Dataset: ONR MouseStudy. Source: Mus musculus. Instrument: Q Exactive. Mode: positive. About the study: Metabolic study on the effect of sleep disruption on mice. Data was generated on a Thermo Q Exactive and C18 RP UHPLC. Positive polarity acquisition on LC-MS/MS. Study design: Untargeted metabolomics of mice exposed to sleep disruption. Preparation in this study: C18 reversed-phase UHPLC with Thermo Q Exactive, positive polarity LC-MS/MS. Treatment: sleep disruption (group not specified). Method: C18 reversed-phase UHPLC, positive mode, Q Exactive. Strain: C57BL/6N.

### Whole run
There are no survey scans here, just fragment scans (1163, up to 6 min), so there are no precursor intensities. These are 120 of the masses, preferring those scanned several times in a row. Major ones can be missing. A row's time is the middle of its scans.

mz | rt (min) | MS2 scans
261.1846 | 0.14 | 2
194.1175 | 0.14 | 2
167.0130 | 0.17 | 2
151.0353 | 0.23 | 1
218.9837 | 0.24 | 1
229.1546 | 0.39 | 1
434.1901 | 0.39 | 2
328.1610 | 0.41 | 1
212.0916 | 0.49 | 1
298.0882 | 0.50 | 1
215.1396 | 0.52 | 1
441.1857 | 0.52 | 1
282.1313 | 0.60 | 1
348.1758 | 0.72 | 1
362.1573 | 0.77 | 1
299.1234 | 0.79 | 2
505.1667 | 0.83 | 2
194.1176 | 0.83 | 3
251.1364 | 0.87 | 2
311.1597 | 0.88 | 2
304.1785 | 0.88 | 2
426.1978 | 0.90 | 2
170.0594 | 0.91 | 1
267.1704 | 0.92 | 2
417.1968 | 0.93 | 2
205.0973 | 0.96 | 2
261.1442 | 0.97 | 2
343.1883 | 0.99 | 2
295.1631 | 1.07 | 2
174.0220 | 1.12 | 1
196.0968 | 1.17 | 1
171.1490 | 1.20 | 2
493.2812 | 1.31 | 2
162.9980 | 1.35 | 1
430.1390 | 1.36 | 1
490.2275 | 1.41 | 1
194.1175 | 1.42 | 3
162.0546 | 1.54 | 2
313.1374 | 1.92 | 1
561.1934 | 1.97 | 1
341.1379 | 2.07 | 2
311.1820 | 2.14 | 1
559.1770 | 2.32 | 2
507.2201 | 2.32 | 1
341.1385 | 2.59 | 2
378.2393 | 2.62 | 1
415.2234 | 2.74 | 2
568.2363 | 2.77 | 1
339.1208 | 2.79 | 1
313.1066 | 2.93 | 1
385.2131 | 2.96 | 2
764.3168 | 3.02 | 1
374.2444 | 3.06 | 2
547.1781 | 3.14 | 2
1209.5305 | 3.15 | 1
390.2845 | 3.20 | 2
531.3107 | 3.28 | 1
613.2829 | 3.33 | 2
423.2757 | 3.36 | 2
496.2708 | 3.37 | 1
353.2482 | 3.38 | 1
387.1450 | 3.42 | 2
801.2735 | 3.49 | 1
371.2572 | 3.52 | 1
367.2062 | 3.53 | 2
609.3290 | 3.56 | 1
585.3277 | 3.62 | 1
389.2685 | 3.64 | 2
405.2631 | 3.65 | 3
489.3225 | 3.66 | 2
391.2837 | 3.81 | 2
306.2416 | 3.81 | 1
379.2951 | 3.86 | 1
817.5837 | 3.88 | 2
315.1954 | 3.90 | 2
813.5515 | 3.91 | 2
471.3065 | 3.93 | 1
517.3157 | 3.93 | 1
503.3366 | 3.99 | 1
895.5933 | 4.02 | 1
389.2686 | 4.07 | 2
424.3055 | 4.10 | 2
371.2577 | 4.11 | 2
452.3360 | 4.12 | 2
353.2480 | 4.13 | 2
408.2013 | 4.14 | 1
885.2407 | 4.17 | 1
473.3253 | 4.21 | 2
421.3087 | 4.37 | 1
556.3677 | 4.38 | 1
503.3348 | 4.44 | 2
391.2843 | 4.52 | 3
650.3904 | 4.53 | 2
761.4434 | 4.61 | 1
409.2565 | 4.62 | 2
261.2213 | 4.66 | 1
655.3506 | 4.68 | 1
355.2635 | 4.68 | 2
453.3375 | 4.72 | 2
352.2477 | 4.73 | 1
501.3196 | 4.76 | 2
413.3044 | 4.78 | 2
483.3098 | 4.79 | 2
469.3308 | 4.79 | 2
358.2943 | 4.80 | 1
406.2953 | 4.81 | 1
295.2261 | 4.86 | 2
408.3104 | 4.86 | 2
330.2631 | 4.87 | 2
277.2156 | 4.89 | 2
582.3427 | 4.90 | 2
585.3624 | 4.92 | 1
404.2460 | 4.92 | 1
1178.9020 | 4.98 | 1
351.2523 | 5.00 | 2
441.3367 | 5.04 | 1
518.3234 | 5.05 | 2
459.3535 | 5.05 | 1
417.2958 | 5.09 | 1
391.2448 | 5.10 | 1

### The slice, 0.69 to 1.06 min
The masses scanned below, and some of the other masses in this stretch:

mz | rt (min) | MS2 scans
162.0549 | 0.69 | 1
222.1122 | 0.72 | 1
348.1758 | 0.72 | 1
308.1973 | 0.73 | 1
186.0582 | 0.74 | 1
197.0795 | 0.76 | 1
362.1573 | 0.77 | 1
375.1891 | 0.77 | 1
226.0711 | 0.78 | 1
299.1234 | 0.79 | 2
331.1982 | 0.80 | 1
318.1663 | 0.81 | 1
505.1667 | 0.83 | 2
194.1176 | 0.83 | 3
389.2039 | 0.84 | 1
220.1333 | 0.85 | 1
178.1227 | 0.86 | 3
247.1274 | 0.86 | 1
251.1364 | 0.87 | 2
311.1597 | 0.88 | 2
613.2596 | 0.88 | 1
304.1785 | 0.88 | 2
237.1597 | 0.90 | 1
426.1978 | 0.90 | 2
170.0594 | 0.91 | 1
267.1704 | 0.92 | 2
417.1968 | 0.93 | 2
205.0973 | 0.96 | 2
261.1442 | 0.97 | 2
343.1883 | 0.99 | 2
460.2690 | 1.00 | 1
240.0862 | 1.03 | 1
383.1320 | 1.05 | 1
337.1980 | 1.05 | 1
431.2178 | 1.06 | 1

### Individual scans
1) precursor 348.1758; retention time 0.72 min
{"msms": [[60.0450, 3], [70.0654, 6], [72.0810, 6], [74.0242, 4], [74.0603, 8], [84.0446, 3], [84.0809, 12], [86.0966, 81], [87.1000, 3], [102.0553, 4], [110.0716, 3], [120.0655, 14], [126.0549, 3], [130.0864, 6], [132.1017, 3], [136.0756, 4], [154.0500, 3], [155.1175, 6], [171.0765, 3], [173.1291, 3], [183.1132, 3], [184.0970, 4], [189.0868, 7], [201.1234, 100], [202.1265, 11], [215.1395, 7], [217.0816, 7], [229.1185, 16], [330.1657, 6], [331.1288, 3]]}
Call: C14H26N3O7+; most likely C14H25N3O7 as [M+H]+. No structure assigned. Confidence 0.97.
Ranked candidates for C14H25N3O7 [M+H]+: Asp-Leu-Thr, CC(C)CC(NC(=O)C(N)CC(=O)O)C(=O)NC(C(=O)O)C(C)O, p=0.20; Asp-Ile-Thr, CCC(C)C(NC(=O)C(N)CC(=O)O)C(=O)NC(C(=O)O)C(C)O, p=0.13; something else, p=0.67

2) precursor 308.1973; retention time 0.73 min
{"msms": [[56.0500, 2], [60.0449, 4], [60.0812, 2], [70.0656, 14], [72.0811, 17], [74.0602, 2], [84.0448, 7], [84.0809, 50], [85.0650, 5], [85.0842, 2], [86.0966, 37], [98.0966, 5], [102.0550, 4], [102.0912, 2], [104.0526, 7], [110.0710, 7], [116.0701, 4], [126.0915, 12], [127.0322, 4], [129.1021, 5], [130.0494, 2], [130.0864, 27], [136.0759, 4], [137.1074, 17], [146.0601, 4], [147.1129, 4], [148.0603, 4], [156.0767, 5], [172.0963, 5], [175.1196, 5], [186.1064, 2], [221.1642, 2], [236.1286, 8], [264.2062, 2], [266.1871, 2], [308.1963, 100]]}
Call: Composition C16H26N3O3+; not identified further. Confidence 1.00.
Ranked candidates for C16H25N3O3 [M+H]+: CC(=O)NC(CCCCn1c(C)nc2c1CCCC2)C(=O)O (in silico), p=0.09; CC(=O)NC(CCCCn1ccnc1C1CCCC1)C(=O)O (in silico), p=0.04; something else, p=0.87

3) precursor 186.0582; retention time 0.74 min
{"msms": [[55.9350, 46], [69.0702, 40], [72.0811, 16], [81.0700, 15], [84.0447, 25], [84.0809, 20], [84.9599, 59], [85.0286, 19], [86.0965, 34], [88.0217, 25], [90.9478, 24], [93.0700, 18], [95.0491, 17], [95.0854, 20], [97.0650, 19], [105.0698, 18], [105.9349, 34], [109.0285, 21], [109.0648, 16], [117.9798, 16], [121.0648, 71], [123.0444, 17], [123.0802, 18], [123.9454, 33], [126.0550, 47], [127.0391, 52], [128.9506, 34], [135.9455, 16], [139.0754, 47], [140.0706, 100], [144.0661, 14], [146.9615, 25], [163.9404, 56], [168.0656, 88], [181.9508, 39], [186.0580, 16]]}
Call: Composition C8H12NO2S+; not identified further. Another ion of the same compound would help confirm this. Confidence 0.91.

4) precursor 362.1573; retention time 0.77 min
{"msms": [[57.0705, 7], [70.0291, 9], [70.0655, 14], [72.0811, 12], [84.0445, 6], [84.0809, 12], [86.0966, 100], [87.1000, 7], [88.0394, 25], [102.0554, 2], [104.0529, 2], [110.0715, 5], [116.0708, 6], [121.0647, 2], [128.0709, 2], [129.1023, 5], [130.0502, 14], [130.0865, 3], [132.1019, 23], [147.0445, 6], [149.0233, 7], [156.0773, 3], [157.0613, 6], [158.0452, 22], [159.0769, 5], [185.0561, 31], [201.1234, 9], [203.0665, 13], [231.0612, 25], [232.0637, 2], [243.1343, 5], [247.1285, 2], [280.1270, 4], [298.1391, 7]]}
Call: C14H24N3O8+; most likely C14H23N3O8 as [M+H]+. No structure assigned. Confidence 0.97.
Ranked candidates for C14H23N3O8 [M+H]+: Asp-Asp-Ile, CCC(C)C(NC(=O)C(CC(=O)O)NC(=O)C(N)CC(=O)O)C(=O)O, p=0.31; Asp-Asp-Leu, CC(C)CC(NC(=O)C(CC(=O)O)NC(=O)C(N)CC(=O)O)C(=O)O, p=0.12; something else, p=0.57

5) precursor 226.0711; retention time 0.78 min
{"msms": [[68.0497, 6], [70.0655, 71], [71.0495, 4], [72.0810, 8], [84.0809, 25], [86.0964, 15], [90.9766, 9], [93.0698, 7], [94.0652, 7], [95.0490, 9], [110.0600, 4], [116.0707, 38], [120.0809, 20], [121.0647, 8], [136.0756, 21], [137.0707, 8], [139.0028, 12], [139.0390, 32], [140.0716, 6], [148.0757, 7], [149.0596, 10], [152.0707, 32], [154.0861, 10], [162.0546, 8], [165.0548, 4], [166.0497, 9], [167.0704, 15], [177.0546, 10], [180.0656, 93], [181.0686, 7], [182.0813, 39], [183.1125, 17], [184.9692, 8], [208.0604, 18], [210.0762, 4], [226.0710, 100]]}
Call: C10H12NO5+; most likely C10H11NO5 as [M+H]+. No structure assigned. Confidence 0.81.

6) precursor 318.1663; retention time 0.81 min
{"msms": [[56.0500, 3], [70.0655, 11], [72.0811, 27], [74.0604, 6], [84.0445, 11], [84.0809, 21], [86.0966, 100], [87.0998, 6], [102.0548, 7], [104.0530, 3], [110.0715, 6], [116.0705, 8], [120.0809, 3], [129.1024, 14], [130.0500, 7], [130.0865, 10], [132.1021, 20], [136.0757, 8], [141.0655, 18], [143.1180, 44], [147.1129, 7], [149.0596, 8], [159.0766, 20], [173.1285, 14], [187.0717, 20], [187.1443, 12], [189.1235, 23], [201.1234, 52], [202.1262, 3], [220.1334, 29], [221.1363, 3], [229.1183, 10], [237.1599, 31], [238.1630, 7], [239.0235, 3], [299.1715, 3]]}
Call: C13H24N3O6+; most likely C13H23N3O6 as [M+H]+. No structure assigned. Confidence 0.95.

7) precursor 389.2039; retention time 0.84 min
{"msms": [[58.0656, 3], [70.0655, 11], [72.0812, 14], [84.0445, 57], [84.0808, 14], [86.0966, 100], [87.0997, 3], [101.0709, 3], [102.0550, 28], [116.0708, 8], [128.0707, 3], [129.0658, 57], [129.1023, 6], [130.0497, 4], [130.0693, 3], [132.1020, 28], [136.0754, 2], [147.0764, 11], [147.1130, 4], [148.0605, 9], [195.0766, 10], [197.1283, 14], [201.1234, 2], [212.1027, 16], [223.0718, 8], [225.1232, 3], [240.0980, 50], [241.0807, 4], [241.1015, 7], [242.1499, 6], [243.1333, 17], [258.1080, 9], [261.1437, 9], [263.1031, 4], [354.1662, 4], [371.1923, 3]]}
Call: C16H29N4O7+; most likely C16H28N4O7 as [M+H]+. No structure assigned. Confidence 0.95.
Ranked candidates for C16H28N4O7 [M+H]+: Gln-Glu-Ile, CCC(C)C(NC(=O)C(CCC(=O)O)NC(=O)C(N)CCC(N)=O)C(=O)O, p=0.06; Glu-Gln-Ile, CCC(C)C(NC(=O)C(CCC(N)=O)NC(=O)C(N)CCC(=O)O)C(=O)O, p=0.04; something else, p=0.90

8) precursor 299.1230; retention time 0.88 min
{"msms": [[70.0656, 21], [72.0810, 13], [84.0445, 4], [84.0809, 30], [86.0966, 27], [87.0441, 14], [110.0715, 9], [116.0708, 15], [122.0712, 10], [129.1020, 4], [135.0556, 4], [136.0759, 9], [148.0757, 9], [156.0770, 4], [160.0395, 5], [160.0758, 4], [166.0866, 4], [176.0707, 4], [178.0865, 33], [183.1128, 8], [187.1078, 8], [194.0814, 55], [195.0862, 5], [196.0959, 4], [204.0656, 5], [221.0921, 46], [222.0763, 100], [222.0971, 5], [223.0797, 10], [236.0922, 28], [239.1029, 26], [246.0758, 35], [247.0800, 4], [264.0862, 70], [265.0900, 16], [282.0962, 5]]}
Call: Best ion formula, uncertain: C13H19N2O6+. Confidence 0.74.
Ranked candidates for C13H15NO6 [M+NH4]+: O=C(O)CCc1cc(O)c2n(c1=O)C(C(=O)O)CCC2, p=0.16; something else, p=0.84

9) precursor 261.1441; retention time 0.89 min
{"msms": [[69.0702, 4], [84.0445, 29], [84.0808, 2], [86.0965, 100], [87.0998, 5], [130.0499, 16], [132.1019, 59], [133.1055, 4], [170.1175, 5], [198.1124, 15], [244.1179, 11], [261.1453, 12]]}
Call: [M+H]+ of gamma-Glutamylleucine (C11H20N2O5); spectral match. OC(=O)C(N)CCC(=O)NC(CC(C)C)C(=O)O Isomers are not excluded.

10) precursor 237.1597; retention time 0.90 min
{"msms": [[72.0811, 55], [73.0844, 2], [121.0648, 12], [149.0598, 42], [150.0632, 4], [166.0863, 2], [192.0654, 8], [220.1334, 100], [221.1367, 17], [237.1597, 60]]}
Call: Assigned product ions: 220.1334 C13H18NO2+, 149.0598 C9H9O2+, 121.0648 C8H9O+, 72.0811 C4H10N+. C13H21N2O2+; most likely C13H20N2O2 as [M+H]+. No structure assigned. Confidence 0.97.
Ranked candidates for C13H20N2O2 [M+H]+: N-(4-aminobutyl)-3-(2-hydroxyphenyl)propanamide, NCCCCNC(=O)CCc1ccccc1O, p=0.10; N-(4-aminobutyl)-3-(4-hydroxyphenyl)propanimidic acid, NCCCCNC(=O)CCc1ccc(O)cc1, p=0.08; NCCCCNC(=O)CCc1cccc(O)c1 (in silico), p=0.03; something else, p=0.79

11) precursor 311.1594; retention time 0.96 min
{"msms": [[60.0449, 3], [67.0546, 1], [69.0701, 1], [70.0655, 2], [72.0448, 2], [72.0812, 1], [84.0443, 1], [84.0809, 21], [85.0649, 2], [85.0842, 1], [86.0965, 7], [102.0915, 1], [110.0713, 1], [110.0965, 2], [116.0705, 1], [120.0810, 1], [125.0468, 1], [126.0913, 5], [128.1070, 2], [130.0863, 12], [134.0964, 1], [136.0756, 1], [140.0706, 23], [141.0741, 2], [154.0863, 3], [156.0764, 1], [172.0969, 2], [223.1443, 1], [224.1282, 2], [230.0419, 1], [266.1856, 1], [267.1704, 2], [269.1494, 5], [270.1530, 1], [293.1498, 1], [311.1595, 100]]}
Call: Peaks explained: 140.0706 C7H10NO2+, 130.0863 C6H12NO2+, 86.0965 C5H12N+, 84.0809 C5H10N+. C15H23N2O5+; most likely C15H22N2O5 as [M+H]+. No structure assigned. Confidence 0.98. Class: Carboxylic acids and derivatives.
Ranked candidates for C15H22N2O5 [M+H]+: COc1cn(CCCCC(NC(C)=O)C(=O)O)c(C)cc1=O (in silico), p=0.07; CCc1c(O)c(=O)ccn1CCCCC(NC(C)=O)C(=O)O (in silico), p=0.03; something else, p=0.90

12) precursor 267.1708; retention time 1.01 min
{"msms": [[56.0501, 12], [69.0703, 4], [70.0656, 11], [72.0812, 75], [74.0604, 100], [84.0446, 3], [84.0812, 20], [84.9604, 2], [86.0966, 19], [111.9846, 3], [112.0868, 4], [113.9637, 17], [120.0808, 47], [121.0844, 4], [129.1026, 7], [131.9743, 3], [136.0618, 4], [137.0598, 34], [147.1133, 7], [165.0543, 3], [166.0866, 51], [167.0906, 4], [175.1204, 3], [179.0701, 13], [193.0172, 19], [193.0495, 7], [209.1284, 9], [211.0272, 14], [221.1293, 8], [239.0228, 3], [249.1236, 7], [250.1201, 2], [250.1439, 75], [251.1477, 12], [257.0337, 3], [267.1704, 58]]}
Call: Composition C14H23N2O3+; not identified further. Confidence 1.00.

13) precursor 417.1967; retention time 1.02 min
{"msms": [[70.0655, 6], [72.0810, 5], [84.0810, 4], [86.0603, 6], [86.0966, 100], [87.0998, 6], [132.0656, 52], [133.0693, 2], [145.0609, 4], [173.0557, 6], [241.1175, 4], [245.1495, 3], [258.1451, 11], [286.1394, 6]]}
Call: Fragment formulas: 258.1451 C11H20N3O4+, 132.0656 C5H10NO3+, 86.0966 C5H12N+. C17H29N4O8+; most likely C17H28N4O8 as [M+H]+. No structure assigned. Confidence 0.99. Class: Carboxylic acids and derivatives.
Ranked candidates for C17H28N4O8 [M+H]+: CCC(C)C(NC(=O)C(CC(=O)O)NC(=O)CN)C(=O)N1CC(O)CC1C(=O)O (in silico), p=0.07; CC(C)CC(NC(=O)CNC(=O)C(N)CC(=O)O)C(=O)N1CC(O)CC1C(=O)O (in silico), p=0.07; CCC(C)C(NC(=O)CNC(=O)C(N)CC(=O)O)C(=O)N1CC(O)CC1C(=O)O (in silico), p=0.04; something else, p=0.82

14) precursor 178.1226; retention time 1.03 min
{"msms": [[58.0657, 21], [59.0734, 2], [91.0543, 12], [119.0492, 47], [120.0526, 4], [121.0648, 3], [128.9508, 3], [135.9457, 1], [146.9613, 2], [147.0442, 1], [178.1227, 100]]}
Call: Composition C11H16NO+; not identified further. Confidence 1.00.
Ranked candidates for C11H16NO [M]+: (3-formylphenyl)methyl-trimethylazanium, C[N+](C)(C)Cc1cccc(C=O)c1, p=0.18; (2-formylphenyl)methyl-trimethylazanium, C[N+](C)(C)Cc1ccccc1C=O, p=0.18; trimethyl(phenacyl)azanium, C[N+](C)(C)CC(=O)c1ccccc1, p=0.16; (4-formylphenyl)methyl-trimethylazanium, C[N+](C)(C)Cc1ccc(C=O)cc1, p=0.04; something else, p=0.44

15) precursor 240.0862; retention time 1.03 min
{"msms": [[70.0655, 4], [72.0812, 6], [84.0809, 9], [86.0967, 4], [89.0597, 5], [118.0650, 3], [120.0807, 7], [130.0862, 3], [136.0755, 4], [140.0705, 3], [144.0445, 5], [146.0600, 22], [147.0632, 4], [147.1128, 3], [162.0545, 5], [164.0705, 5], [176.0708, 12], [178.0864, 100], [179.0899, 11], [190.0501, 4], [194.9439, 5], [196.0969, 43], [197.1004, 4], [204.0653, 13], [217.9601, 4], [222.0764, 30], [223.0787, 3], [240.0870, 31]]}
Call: C11H14NO5+; most likely C11H13NO5 as [M+H]+. No structure assigned. Confidence 0.80.

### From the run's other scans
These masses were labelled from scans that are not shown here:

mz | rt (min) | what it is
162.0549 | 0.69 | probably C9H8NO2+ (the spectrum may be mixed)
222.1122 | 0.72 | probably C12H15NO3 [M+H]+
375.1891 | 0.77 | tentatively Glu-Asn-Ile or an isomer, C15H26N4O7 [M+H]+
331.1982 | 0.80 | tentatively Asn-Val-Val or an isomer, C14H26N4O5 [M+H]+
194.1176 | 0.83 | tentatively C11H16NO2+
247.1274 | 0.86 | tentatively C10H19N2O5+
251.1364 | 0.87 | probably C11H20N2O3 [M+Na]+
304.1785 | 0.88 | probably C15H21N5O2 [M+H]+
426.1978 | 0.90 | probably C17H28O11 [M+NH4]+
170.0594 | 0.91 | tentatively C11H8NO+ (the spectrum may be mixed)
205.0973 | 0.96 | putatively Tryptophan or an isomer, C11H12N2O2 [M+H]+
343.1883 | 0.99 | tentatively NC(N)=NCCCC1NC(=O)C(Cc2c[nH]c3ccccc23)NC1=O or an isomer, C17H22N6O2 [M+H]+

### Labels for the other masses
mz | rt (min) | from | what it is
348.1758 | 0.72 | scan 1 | probably C14H25N3O7 [M+H]+
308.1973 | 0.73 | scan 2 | C16H26N3O3+
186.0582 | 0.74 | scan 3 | probably C8H12NO2S+
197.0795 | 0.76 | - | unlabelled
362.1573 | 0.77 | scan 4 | probably C14H23N3O8 [M+H]+
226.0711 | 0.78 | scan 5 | probably C10H11NO5 [M+H]+
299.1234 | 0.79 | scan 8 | tentatively C13H19N2O6+
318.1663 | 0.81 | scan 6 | probably C13H23N3O6 [M+H]+
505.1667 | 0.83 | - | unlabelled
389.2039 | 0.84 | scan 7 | probably C16H28N4O7 [M+H]+
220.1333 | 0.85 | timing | probably [M+H-NH3]+ of the molecule that gives 237.1597 (C13H20N2O2)
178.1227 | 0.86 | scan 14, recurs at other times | C11H16NO+ (perhaps background, or a peak's tail)
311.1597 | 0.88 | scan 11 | probably C15H22N2O5 [M+H]+
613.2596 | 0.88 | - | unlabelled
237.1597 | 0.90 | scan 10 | probably C13H20N2O2 [M+H]+
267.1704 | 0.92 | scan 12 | C14H23N2O3+
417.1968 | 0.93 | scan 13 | probably C17H28N4O8 [M+H]+
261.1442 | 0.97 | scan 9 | putatively gamma-Glutamylleucine or an isomer, C11H20N2O5 [M+H]+
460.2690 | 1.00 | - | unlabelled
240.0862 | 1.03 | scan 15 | probably C11H13NO5 [M+H]+
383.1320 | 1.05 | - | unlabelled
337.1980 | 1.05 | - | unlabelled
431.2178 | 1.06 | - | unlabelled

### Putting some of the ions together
- At 0.90 min, 2 masses probably come from one molecule, C13H20N2O2: 237.1597 [M+H]+ and 220.1333 [M+H-NH3]+.